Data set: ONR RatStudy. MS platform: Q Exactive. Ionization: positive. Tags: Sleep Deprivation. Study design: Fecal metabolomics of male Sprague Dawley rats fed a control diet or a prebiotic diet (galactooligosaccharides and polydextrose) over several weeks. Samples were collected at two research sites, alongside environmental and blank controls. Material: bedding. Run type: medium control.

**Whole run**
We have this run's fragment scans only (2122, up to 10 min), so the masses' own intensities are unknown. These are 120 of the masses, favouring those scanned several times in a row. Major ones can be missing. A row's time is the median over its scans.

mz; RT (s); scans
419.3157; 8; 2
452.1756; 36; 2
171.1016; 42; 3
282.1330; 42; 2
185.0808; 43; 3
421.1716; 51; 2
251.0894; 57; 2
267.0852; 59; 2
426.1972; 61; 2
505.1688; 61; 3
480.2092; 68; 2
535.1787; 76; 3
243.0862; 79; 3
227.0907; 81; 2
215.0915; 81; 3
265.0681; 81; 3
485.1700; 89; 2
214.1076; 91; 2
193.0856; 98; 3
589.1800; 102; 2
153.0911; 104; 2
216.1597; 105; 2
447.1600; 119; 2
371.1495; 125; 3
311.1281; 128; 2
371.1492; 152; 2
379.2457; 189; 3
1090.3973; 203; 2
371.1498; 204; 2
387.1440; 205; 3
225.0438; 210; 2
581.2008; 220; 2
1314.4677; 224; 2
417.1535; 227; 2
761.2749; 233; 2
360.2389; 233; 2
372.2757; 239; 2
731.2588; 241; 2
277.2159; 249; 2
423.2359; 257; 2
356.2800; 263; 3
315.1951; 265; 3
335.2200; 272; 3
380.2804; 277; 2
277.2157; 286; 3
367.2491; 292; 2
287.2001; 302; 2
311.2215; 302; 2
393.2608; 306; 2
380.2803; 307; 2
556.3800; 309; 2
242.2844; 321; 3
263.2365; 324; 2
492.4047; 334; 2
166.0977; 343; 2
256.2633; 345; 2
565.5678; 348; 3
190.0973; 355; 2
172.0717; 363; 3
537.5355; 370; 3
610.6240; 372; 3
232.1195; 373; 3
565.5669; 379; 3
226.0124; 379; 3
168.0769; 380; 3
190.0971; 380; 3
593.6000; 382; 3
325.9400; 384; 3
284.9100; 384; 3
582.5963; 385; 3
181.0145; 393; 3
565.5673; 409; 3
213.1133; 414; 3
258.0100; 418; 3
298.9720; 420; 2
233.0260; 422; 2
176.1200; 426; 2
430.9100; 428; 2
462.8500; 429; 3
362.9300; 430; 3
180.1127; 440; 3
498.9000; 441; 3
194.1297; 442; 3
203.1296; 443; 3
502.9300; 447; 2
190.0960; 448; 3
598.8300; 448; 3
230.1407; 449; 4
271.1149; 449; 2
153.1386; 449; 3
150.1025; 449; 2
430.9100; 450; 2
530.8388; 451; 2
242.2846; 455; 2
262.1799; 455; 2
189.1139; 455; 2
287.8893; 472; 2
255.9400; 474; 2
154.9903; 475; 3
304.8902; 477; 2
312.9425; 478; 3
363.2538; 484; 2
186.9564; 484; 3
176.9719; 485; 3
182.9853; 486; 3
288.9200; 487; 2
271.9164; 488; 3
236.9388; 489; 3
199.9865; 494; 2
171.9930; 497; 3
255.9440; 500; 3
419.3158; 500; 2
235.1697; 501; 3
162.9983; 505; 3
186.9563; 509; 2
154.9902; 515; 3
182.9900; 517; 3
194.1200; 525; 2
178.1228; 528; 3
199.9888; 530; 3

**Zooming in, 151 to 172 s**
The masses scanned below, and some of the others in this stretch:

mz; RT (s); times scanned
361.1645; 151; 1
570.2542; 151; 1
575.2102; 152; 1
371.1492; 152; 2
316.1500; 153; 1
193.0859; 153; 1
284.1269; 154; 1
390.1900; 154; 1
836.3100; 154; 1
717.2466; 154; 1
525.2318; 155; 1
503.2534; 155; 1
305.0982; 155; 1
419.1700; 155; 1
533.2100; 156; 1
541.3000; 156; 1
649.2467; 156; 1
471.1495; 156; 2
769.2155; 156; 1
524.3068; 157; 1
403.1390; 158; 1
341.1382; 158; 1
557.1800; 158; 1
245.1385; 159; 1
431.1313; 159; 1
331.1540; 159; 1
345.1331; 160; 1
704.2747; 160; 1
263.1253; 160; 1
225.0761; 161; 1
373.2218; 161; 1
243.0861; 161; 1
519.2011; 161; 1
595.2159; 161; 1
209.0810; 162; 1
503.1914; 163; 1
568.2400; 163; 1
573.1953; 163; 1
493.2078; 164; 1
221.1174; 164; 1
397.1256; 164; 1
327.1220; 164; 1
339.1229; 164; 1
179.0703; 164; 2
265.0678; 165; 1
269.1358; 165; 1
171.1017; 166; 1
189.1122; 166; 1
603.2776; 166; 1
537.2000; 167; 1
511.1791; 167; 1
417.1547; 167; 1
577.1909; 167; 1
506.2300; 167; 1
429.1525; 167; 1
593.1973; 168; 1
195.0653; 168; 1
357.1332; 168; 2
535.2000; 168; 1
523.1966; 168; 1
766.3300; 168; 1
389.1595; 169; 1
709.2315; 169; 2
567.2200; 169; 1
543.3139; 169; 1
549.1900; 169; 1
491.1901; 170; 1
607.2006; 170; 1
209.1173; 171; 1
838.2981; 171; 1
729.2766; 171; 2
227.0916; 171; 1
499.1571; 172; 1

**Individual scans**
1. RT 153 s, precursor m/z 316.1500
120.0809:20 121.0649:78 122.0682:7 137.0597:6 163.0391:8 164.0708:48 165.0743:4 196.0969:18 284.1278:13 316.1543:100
Ranked ion formulas (unconfirmed): C13H22N3O6+, score 0.85. If right, neutral C13H21N3O6, [M+H]+. Assuming C13H22N3O6+: assigned ions: 196.0969 C10H14NO3+, 164.0708 C9H10NO2+, 163.0391 C9H7O3+, 137.0597 C8H9O2+, 121.0649 C8H9O+, 120.0809 C8H10N+. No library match.

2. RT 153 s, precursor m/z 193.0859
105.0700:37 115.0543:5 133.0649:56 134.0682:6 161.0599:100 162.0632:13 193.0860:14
Ion formula C11H13O3+; adduct and structure open. Class: Phenols.
Fragment ions: 105.0700 C8H9+ (loss of C3H4O3); 115.0543 C9H7+ (loss of C2H6O3); 133.0649 C9H9O+ (loss of C2H4O2); 161.0599 C10H9O2+ (loss of CH4O); 193.0860 C11H13O3+ precursor

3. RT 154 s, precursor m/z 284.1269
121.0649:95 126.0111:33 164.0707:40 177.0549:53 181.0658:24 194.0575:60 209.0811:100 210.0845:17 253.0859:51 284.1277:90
Losses from the precursor: CH5N to 253.0859. No confident formula. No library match.

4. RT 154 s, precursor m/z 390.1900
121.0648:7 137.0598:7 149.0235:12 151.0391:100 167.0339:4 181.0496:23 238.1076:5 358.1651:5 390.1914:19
Tentative composition C21H28NO6+.
Fragment ions: 121.0648 C8H9O+; 137.0598 C8H9O2+; 149.0235 C8H5O3+; 151.0391 C8H7O3+; 167.0339 C8H7O4+; 181.0496 C9H9O4+; 238.1076 C12H16NO4+; 358.1651 C20H24NO5+ (loss of CH4O); 390.1914 C21H28NO6+ precursor

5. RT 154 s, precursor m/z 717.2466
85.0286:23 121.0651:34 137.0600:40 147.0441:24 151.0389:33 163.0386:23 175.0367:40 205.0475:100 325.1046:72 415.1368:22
Formula only (level 4): ion C27H46N2O18P+; adduct uncertain.
Fragment ions: 85.0286 C4H5O2+; 121.0651 C8H9O+; 137.0600 C8H9O2+; 147.0441 C9H7O2+; 151.0389 C8H7O3+; 163.0386 C9H7O3+; 175.0367 C3H12O6P+; 205.0475 C4H14O7P+

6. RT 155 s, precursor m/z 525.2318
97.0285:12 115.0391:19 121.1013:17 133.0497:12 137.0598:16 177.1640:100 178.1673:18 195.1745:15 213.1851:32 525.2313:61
By mass alone: 121.1013 C9H13+, 115.0391 C5H7O3+. Ranked ion formulas (unconfirmed): C26H37O11+, score 0.43. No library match.

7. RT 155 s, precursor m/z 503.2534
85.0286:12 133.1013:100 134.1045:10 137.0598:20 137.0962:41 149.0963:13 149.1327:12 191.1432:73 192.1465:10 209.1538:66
By mass alone: 149.1327 C11H17+, 133.1013 C10H13+, 85.0286 C4H5O2+. Ranked ion formulas (unconfirmed): C30H35N2O5+, score 0.13. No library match.

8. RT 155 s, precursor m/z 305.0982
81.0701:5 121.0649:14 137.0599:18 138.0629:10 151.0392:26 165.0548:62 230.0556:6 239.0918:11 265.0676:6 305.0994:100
Ranked ion formulas (unconfirmed): C11H17N2O8+, score 0.81. If right, neutral C11H16N2O8, [M+H]+. Assuming C11H17N2O8+: peaks explained: 265.0676 C8H13N2O8+, 165.0548 C9H9O3+, 151.0392 C8H7O3+, 137.0599 C8H9O2+, 121.0649 C8H9O+, 81.0701 C6H9+. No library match.

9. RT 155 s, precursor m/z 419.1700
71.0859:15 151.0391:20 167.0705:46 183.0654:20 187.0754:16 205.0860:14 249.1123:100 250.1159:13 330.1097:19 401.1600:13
Likely formula C22H26O8 ([M+H]+, ion C22H27O8+).
Candidates for C22H26O8 [M+H]+, with the chance of each: syringaresinol, COc1cc(C2OCC3C(c4cc(OC)c(O)c(OC)c4)OCC23)cc(OC)c1O 0.08; COc1cc2c(c(OC)c1O)C1c3c(cc(OC)c(O)c3OC)OCC(C2)C1CO 0.06; not listed 0.86
Fragment ions: 71.0859 C5H11+; 151.0391 C8H7O3+; 167.0705 C9H11O3+; 183.0654 C9H11O4+; 187.0754 C12H11O2+; 205.0860 C12H13O3+; 249.1123 C14H17O4+; 330.1097 C18H18O6+•; 401.1600 C22H25O7+ (loss of H2O)

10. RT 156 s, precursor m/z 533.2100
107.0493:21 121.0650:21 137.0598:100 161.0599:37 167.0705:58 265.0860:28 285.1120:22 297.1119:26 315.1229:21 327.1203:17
No confident formula. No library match.

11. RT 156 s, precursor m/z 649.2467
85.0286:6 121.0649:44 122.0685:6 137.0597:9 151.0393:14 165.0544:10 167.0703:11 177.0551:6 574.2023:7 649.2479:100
By mass alone: 85.0286 C4H5O2+. Ranked ion formulas (unconfirmed): C27H41N2O16+, score 0.13. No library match.

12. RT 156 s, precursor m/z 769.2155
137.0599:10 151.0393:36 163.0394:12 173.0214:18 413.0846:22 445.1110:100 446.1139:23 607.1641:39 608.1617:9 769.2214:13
Likely formula C32H42O20 ([M+Na]+, ion C32H42NaO20+). Class: Tannins.
Candidates for C32H42O20 [M+Na]+, with the chance of each: COC(=O)CC1C(C(=O)OC)=COC(OC2OC(CO)C(O)C(O)C2O)C1=CCOC(=O)c1ccc(OC2OC(CO)C(O)C(O)C2O)c(OC)c1 (in silico) 0.18; not listed 0.82
Fragment ions: 137.0599 C8H9O2+; 151.0393 C8H7O3+; 163.0394 C9H7O3+; 173.0214 C8H6NaO3+; 445.1110 C20H22NaO10+; 607.1641 C26H32NaO15+; 769.2214 C32H42NaO20+ precursor

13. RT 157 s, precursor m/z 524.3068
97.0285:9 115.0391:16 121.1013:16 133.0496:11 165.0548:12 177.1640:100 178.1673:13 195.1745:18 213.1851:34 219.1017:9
Likely formula C24H42O11 ([M+NH4]+, ion C24H46NO11+).
Fragment ions: 97.0285 C5H5O2+; 115.0391 C5H7O3+; 121.1013 C9H13+; 133.0496 C5H9O4+; 165.0548 C9H9O3+; 177.1640 C13H21+; 195.1745 C13H23O+; 213.1851 C13H25O2+; 219.1017 C13H15O3+

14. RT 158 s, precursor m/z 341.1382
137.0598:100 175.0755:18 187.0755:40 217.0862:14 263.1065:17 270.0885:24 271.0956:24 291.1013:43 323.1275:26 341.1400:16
Ion formula C20H21O5+; adduct and structure open.
Fragment ions: 137.0598 C8H9O2+; 175.0755 C11H11O2+; 187.0755 C12H11O2+; 217.0862 C13H13O3+; 263.1065 C18H15O2+ (loss of C2H6O3); 270.0885 C16H14O4+•; 271.0956 C16H15O4+ (loss of C4H6O); 291.1013 C19H15O3+; 323.1275 C20H19O4+ (loss of H2O); 341.1400 C20H21O5+ precursor

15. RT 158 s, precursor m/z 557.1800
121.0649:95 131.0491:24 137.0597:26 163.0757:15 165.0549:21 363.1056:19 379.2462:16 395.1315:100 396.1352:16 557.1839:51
Tentative composition C27H30ClN4O7+.
Fragment ions: 121.0649 C8H9O+; 131.0491 C9H7O+; 163.0757 C10H11O2+; 363.1056 C13H20ClN4O6+; 557.1839 C27H30ClN4O7+ precursor

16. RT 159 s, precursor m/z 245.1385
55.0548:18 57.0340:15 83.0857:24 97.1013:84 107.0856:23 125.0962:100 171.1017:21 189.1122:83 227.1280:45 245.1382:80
Ion formula C12H21O5+; adduct and structure open.
Fragment ions: 55.0548 C4H7+; 57.0340 C3H5O+; 83.0857 C6H11+; 97.1013 C7H13+; 107.0856 C8H11+; 125.0962 C8H13O+; 171.1017 C9H15O3+ (loss of C3H6O2); 189.1122 C9H17O4+ (loss of C3H4O); 227.1280 C12H19O4+ (loss of H2O); 245.1382 C12H21O5+ precursor

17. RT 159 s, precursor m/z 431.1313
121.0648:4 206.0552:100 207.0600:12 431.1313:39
Likely formula C20H24O9 ([M+Na]+, ion C20H24NaO9+).
Candidates for C20H24O9 [M+Na]+, with the chance of each: COc1cc(C(=O)C(CO)Oc2c(OC)cc(CO)cc2OC)cc(OC)c1O (in silico) 0.14; not listed 0.86
Fragment ions: 121.0648 C8H9O+; 206.0552 C9H11NaO4+•; 431.1313 C20H24NaO9+ precursor

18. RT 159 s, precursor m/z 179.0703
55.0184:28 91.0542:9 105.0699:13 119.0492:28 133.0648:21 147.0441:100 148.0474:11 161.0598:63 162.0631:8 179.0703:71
Putatively Coniferyl aldehyde (C10H10O3, [M+H]+): COc1cc(C=CC=O)ccc1O.
Fragment ions: 55.0184 C3H3O+; 91.0542 C7H7+ benzyl/tropylium; 105.0699 C8H9+ (loss of C2H2O3); 119.0492 C8H7O+ (loss of C2H4O2); 133.0648 C9H9O+ (loss of CH2O2); 147.0441 C9H7O2+ coumaroyl acylium; 161.0598 C10H9O2+ (loss of H2O); 179.0703 C10H11O3+ precursor

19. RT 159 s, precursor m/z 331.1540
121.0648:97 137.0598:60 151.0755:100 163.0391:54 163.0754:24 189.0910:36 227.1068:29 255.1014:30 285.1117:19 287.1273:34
Ion formula C19H23O5+; adduct and structure open.
Fragment ions: 121.0648 C8H9O+; 137.0598 C8H9O2+; 151.0755 C9H11O2+; 163.0391 C9H7O3+; 163.0754 C10H11O2+; 189.0910 C12H13O2+; 227.1068 C15H15O2+; 255.1014 C16H15O3+ (loss of C3H8O2); 285.1117 C17H17O4+ (loss of C2H6O); 287.1273 C17H19O4+ (loss of C2H4O)

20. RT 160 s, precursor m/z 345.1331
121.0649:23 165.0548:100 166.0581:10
Ion formula C19H21O6+; adduct and structure open.
Fragment ions: 121.0649 C8H9O+; 165.0548 C9H9O3+

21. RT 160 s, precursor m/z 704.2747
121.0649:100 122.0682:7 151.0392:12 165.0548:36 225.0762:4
Likely Nuezhenide, CC=C1C(OC2OC(CO)C(O)C(O)C2O)OC=C(C(=O)OC)C1CC(=O)OCC1OC(OCCc2ccc(O)cc2)C(O)C(O)C1O or a close isomer (C31H42O17, [M+NH4]+). Class: Saccharolipids.
Candidates for C31H42O17 [M+NH4]+, with the chance of each: Nuezhenide, CC=C1C(OC2OC(CO)C(O)C(O)C2O)OC=C(C(=O)OC)C1CC(=O)OCC1OC(OCCc2ccc(O)cc2)C(O)C(O)C1O 0.20; Excelsioside O-glucopyranoside, CC=C1C(OC2OC(CO)C(O)C(O)C2O)OC=C(C(=O)OC)C1CC(=O)Oc1ccc(CCOC2OC(CO)C(O)C(O)C2O)cc1 0.19; C=CC1C(OC2OC(COC3OC(CO)C(O)C(O)C3O)C(O)C(O)C2O)OC=C(C(=O)OC)C1CC(=O)OCCc1ccc(O)cc1 0.04; not listed 0.57
Fragment ions: 121.0649 C8H9O+; 151.0392 C8H7O3+; 165.0548 C9H9O3+; 225.0762 C11H13O5+

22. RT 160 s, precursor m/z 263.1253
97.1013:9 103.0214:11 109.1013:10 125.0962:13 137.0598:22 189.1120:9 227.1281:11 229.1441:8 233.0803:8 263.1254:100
Tentative composition C13H20NaO4+.
Fragment ions: 97.1013 C7H13+; 109.1013 C8H13+; 125.0962 C8H13O+; 137.0598 C8H9O2+; 189.1120 C9H17O4+ (loss of C4H3Na); 227.1281 C12H19O4+ (loss of CHNa); 263.1254 C13H20NaO4+ precursor

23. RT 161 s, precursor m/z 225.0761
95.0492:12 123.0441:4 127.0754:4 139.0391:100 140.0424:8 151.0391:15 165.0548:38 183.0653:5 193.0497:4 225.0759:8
Ion formula C11H13O5+; adduct and structure open.
Fragment ions: 95.0492 C6H7O+; 123.0441 C7H7O2+; 127.0754 C7H11O2+ (loss of C4H2O3); 139.0391 C7H7O3+ (loss of C4H6O2); 151.0391 C8H7O3+ (loss of C3H6O2); 165.0548 C9H9O3+ (loss of C2H4O2); 183.0653 C9H11O4+ (loss of C2H2O); 193.0497 C10H9O4+ (loss of CH4O); 225.0759 C11H13O5+ precursor

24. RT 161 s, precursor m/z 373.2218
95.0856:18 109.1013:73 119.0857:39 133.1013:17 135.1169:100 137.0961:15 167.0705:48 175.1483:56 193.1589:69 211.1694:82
Likely formula C19H32O7 ([M+H]+, ion C19H33O7+). Class: Fatty Acyls.
Candidates for C19H32O7 [M+H]+, with the chance of each: CC1=CC(=O)CC(C)(C)C1CCC(C)OC1OC(CO)C(O)C(O)C1O 0.12; not listed 0.88
Fragment ions: 95.0856 C7H11+; 109.1013 C8H13+; 119.0857 C9H11+; 133.1013 C10H13+; 135.1169 C10H15+; 137.0961 C9H13O+; 167.0705 C9H11O3+; 175.1483 C13H19+; 193.1589 C13H21O+; 211.1694 C13H23O2+

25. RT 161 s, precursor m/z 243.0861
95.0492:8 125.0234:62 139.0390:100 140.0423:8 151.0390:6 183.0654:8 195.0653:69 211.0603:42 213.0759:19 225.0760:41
Likely formula C11H14O6 ([M+H]+, ion C11H15O6+).
Candidates for C11H14O6 [M+H]+, with the chance of each: Elenolic acid, COC(=O)C1=COC(C)C(C=O)C1CC(=O)O 0.08; COC(=O)C1=COC(O)C2C(C)OC(=O)CC12 0.08; not listed 0.84
Fragment ions: 95.0492 C6H7O+; 125.0234 C6H5O3+; 139.0390 C7H7O3+; 151.0390 C8H7O3+ (loss of C3H8O3); 183.0654 C9H11O4+ (loss of C2H4O2); 195.0653 C10H11O4+ (loss of CH4O2); 211.0603 C10H11O5+ (loss of CH4O); 213.0759 C10H13O5+ (loss of CH2O); 225.0760 C11H13O5+ (loss of H2O)

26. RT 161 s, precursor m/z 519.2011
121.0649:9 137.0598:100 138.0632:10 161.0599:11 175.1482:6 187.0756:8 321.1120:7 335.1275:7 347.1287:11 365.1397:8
Ion formula C30H31O8+; adduct and structure open.
Fragment ions: 121.0649 C8H9O+; 137.0598 C8H9O2+; 161.0599 C10H9O2+; 175.1482 C13H19+; 187.0756 C12H11O2+; 321.1120 C20H17O4+; 335.1275 C21H19O4+; 347.1287 C22H19O4+; 365.1397 C22H21O5+

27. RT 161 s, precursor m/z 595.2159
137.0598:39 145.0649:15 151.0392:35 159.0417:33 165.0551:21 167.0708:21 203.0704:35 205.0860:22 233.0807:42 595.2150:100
Likely formula C30H36O11 ([M+Na]+, ion C30H36NaO11+). This scan alone may not settle the call.
Candidates for C30H36O11 [M+Na]+, with the chance of each: COc1cc(C(O)C(CO)Oc2ccc(C(O)C(CO)Oc3ccc(C=CCO)cc3OC)cc2OC)ccc1O (in silico) 0.09; COc1cc(C(O)C(CO)Oc2c(OC)cc(C3Oc4c(O)cc(CCCO)cc4C3CO)cc2OC)ccc1O (in silico) 0.05; not listed 0.86
Fragment ions: 137.0598 C8H9O2+; 145.0649 C10H9O+; 151.0392 C8H7O3+; 159.0417 C8H8NaO2+; 165.0551 C9H9O3+; 167.0708 C9H11O3+; 203.0704 C12H11O3+; 205.0860 C12H13O3+; 233.0807 C13H13O4+; 595.2150 C30H36NaO11+ precursor

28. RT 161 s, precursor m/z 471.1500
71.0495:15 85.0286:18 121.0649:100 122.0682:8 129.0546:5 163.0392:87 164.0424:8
Level 3: related to the [M+H]+ ion of apiosylskimmin, O=c1ccc2ccc(OC3OC(COC4OCC(O)(CO)C4O)C(O)C(O)C3O)cc2o1, with +CH2 (+14.0157 Da). (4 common, 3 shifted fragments) Likely C21H26O12, observed as [M+H]+. The link is tentative.
Fragment ions: 71.0495 C4H7O+; 85.0286 C4H5O2+; 121.0649 C8H9O+; 163.0392 C9H7O3+

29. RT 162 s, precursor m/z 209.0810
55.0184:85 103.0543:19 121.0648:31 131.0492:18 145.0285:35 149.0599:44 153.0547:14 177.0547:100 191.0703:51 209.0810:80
Neutral formula C11H12O4 ([M+H]+); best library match Sinapaldehyde, SMILES c1(O)c(OC)cc(C=CC=O)cc1OC. Compound class: Benzenoids > Phenols.
Fragment ions: 55.0184 C3H3O+; 103.0543 C8H7+; 121.0648 C8H9O+ (loss of C3H4O3); 131.0492 C9H7O+ (loss of C2H6O3); 145.0285 C9H5O2+; 149.0599 C9H9O2+ (loss of C2H4O2); 153.0547 C8H9O3+ from *c1cc(OC)c(O)c(OC)c1; 177.0547 C10H9O3+ feruloyl acylium; 191.0703 C11H11O3+ (loss of H2O); 209.0810 C11H13O4+ precursor

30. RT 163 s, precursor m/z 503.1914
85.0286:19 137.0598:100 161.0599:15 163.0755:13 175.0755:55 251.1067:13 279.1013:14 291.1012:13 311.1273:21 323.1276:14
Ion formula C26H31O10+; adduct and structure open.
Fragment ions: 85.0286 C4H5O2+; 137.0598 C8H9O2+; 161.0599 C10H9O2+; 163.0755 C10H11O2+; 175.0755 C11H11O2+; 251.1067 C17H15O2+; 279.1013 C18H15O3+; 291.1012 C19H15O3+; 311.1273 C19H19O4+; 323.1276 C20H19O4+

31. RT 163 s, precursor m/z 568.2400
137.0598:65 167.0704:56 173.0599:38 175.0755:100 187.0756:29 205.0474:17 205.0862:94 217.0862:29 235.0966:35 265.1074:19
[M+NH4]+ of C27H34O12; a weak lead is Isoeucommin A, COc1cc(C2OCC3C(c4cc(OC)c(O)c(OC)c4)OCC23)ccc1OC1OC(CO)C(O)C(O)C1O or something close to it. Class: Lignan glycosides.
Candidates for C27H34O12 [M+NH4]+, with the chance of each: Isoeucommin A, COc1cc(C2OCC3C(c4cc(OC)c(O)c(OC)c4)OCC23)ccc1OC1OC(CO)C(O)C(O)C1O 0.26; Eucommin A, COc1cc(C2OCC3C(c4cc(OC)c(OC5OC(CO)C(O)C(O)C5O)c(OC)c4)OCC23)ccc1O 0.11; not listed 0.63
Fragment ions: 137.0598 C8H9O2+; 167.0704 C9H11O3+; 173.0599 C11H9O2+; 175.0755 C11H11O2+; 187.0756 C12H11O2+; 205.0862 C12H13O3+; 217.0862 C13H13O3+; 235.0966 C13H15O4+; 265.1074 C14H17O5+

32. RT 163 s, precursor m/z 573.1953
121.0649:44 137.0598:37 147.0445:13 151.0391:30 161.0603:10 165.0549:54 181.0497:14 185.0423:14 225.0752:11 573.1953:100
Elutes with scan 31, and together they fit one molecule, C27H34O12, as [M+NH4]+ there and [M+Na]+ here. That would make the ion C27H34NaO12+.
Candidates for C27H34O12 [M+Na]+, with the chance of each: COc1cc(O)c(C2OCC3C(c4ccc(OC5OC(CO)C(O)C(O)C5O)c(OC)c4)OCC23)cc1OC (in silico) 0.11; not listed 0.89
Fragment ions: 121.0649 C8H9O+; 137.0598 C8H9O2+; 147.0445 C9H7O2+; 151.0391 C8H7O3+; 161.0603 C10H9O2+; 165.0549 C9H9O3+; 181.0497 C9H9O4+; 185.0423 C6H10NaO5+; 225.0752 C11H13O5+; 573.1953 C27H34NaO12+ precursor

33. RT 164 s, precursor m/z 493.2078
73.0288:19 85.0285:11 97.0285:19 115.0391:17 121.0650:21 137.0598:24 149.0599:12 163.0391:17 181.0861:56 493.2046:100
Tentative composition C25H33O10+.
Fragment ions: 73.0288 C3H5O2+; 85.0285 C4H5O2+; 97.0285 C5H5O2+; 115.0391 C5H7O3+; 121.0650 C8H9O+; 137.0598 C8H9O2+; 149.0599 C9H9O2+; 163.0391 C9H7O3+; 181.0861 C10H13O3+; 493.2046 C25H33O10+ precursor

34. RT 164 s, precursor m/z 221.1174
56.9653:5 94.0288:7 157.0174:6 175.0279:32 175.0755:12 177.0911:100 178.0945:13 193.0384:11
Ion formula C13H17O3+; adduct and structure open.
Fragment ions: 175.0755 C11H11O2+ (loss of C2H6O); 177.0911 C11H13O2+ (loss of C2H4O)

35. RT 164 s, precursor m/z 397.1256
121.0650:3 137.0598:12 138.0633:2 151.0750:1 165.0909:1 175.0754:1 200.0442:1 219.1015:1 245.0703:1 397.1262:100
Likely formula C20H22O7 ([M+Na]+, ion C20H22NaO7+).
Fragment ions: 121.0650 C8H9O+; 137.0598 C8H9O2+; 151.0750 C9H11O2+; 165.0909 C10H13O2+; 175.0754 C11H11O2+; 219.1015 C13H15O3+; 397.1262 C20H22NaO7+ precursor

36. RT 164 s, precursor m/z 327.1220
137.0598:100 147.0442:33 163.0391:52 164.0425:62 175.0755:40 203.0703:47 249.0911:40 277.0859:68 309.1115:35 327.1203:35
Likely formula C19H18O5 ([M+H]+, ion C19H19O5+).
Candidates for C19H18O5 [M+H]+, with the chance of each: COc1cc(C2Cc3cc(C=CC=O)cc(OC)c3O2)ccc1O 0.29; 1,5-Bis(4-hydroxy-3-methoxyphenyl)-1,4-pentadien-3-one, COc1cc(C=CC(=O)C=Cc2ccc(O)c(OC)c2)ccc1O 0.06; 1,5-bis(2-hydroxy-3-methoxyphenyl)penta-1,4-dien-3-one, COc1cccc(C=CC(=O)C=Cc2cccc(OC)c2O)c1O 0.03; not listed 0.62
Fragment ions: 137.0598 C8H9O2+; 147.0442 C9H7O2+; 163.0391 C9H7O3+; 175.0755 C11H11O2+; 203.0703 C12H11O3+; 249.0911 C17H13O2+ (loss of C2H6O3); 277.0859 C18H13O3+; 309.1115 C19H17O4+ (loss of H2O); 327.1203 C19H19O5+ precursor

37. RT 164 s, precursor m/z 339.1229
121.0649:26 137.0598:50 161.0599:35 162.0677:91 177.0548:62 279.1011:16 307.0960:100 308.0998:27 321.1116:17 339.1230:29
Ion formula C20H19O5+; adduct and structure open.
Fragment ions: 121.0649 C8H9O+; 137.0598 C8H9O2+; 161.0599 C10H9O2+; 162.0677 C10H10O2+•; 177.0548 C10H9O3+; 279.1011 C18H15O3+ (loss of C2H4O2); 307.0960 C19H15O4+ (loss of CH4O); 321.1116 C20H17O4+ (loss of H2O); 339.1230 C20H19O5+ precursor

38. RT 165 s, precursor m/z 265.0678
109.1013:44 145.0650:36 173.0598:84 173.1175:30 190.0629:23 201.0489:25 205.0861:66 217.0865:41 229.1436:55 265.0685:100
Elutes with scan 25, and the two masses fit one molecule, C11H14O6, as [M+H]+ there and [M+Na]+ here. Without that clue: By mass alone: 109.1013 C8H13+. No confident formula. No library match.

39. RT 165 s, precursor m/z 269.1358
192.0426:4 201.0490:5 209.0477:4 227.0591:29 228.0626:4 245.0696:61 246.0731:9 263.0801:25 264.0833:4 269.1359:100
Tentative composition C12H22NaO5+. This scan alone may not settle the call. Some main peaks are unassigned, so the spectrum may be mixed.

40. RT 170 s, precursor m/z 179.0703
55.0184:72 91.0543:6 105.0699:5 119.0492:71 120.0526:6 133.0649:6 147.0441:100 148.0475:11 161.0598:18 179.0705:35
Neutral formula C10H10O3 ([M+H]+); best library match Coniferyl aldehyde, SMILES COc1cc(C=CC=O)ccc1O. Compound class: Benzenoids > Phenols.
Fragment ions: 55.0184 C3H3O+; 91.0543 C7H7+ benzyl/tropylium; 105.0699 C8H9+ (loss of C2H2O3); 119.0492 C8H7O+ (loss of C2H4O2); 133.0649 C9H9O+ (loss of CH2O2); 147.0441 C9H7O2+ coumaroyl acylium; 161.0598 C10H9O2+ (loss of H2O); 179.0705 C10H11O3+ precursor

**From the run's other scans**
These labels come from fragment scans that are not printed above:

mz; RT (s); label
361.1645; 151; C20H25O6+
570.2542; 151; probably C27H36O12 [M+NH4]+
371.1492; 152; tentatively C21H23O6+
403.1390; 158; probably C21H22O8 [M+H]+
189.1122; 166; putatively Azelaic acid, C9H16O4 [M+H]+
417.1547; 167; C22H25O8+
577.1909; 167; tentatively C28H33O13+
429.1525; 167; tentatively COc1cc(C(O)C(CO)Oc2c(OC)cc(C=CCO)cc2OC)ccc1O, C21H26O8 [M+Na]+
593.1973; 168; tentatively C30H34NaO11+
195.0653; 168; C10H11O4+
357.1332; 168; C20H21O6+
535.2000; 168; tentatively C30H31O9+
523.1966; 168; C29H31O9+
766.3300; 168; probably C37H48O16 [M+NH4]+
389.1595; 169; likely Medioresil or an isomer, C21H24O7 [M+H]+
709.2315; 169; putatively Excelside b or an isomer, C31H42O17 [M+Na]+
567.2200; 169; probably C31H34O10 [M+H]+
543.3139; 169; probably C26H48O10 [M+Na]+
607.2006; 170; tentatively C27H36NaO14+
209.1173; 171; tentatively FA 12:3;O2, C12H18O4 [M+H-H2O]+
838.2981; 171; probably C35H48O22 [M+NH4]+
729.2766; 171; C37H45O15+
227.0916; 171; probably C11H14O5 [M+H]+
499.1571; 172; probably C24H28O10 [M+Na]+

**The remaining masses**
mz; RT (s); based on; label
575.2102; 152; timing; probably [M+Na]+ of the molecule that gives 570.2542 (C27H36O12)
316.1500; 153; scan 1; unassigned
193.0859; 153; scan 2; C11H13O3+
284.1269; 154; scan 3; unassigned
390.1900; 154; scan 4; tentatively C21H28NO6+
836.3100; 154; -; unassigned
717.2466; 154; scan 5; C27H46N2O18P+
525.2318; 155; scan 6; unassigned
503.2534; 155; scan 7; unassigned
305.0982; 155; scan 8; unassigned
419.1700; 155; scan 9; probably C22H26O8 [M+H]+
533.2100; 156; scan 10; unassigned
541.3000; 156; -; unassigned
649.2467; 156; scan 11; unassigned
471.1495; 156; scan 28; probably C21H26O12 [M+H]+
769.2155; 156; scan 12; probably C32H42O20 [M+Na]+
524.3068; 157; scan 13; probably C24H42O11 [M+NH4]+
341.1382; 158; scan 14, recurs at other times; C20H21O5+ (perhaps background, or a peak's tail)
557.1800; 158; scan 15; tentatively C27H30ClN4O7+
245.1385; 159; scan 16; C12H21O5+
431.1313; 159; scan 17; probably C20H24O9 [M+Na]+
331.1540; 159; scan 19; C19H23O5+
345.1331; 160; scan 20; C19H21O6+
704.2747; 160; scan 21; likely Nuezhenide or an isomer, C31H42O17 [M+NH4]+
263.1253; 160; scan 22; tentatively C13H20NaO4+
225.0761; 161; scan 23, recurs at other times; C11H13O5+ (perhaps background, or a peak's tail)
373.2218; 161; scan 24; probably C19H32O7 [M+H]+
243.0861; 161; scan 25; probably C11H14O6 [M+H]+
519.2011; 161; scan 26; C30H31O8+
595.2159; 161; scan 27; probably C30H36O11 [M+Na]+
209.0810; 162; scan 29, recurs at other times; putatively Sinapaldehyde, C11H12O4 [M+H]+ (perhaps background, or a peak's tail)
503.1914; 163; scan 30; C26H31O10+
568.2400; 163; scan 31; tentatively Isoeucommin A or an isomer, C27H34O12 [M+NH4]+
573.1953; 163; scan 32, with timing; probably [M+Na]+ of the molecule that gives 568.2400 (tentatively Isoeucommin A or an isomer)
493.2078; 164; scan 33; tentatively C25H33O10+
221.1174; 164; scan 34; C13H17O3+
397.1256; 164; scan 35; probably C20H22O7 [M+Na]+
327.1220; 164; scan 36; probably C19H18O5 [M+H]+
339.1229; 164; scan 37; C20H19O5+
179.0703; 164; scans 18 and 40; putatively Coniferyl aldehyde, C10H10O3 [M+H]+
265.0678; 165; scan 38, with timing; probably [M+Na]+ of the molecule that gives 243.0861 (C11H14O6)
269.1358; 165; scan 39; tentatively C12H22NaO5+ (the spectrum may be mixed)
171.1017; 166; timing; probably [M+H-H2O]+ of the molecule that gives 189.1122 (putatively Azelaic acid)
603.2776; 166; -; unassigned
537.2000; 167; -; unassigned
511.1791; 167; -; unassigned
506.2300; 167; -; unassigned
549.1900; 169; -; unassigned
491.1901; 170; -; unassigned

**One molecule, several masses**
- At 151 s, 2 masses probably come from one molecule, C27H36O12: 570.2542 [M+NH4]+ and 575.2102 [M+Na]+.
- At 161 s, 2 masses probably come from one molecule, C11H14O6: 243.0861 [M+H]+ and 265.0678 [M+Na]+.
- At 163 s, 2 masses probably come from one molecule, tentatively Isoeucommin A or an isomer (C27H34O12): 568.2400 [M+NH4]+ and 573.1953 [M+Na]+.
- At 166 s, 2 masses probably come from one molecule, putatively Azelaic acid (C9H16O4): 189.1122 [M+H]+ and 171.1017 [M+H-H2O]+.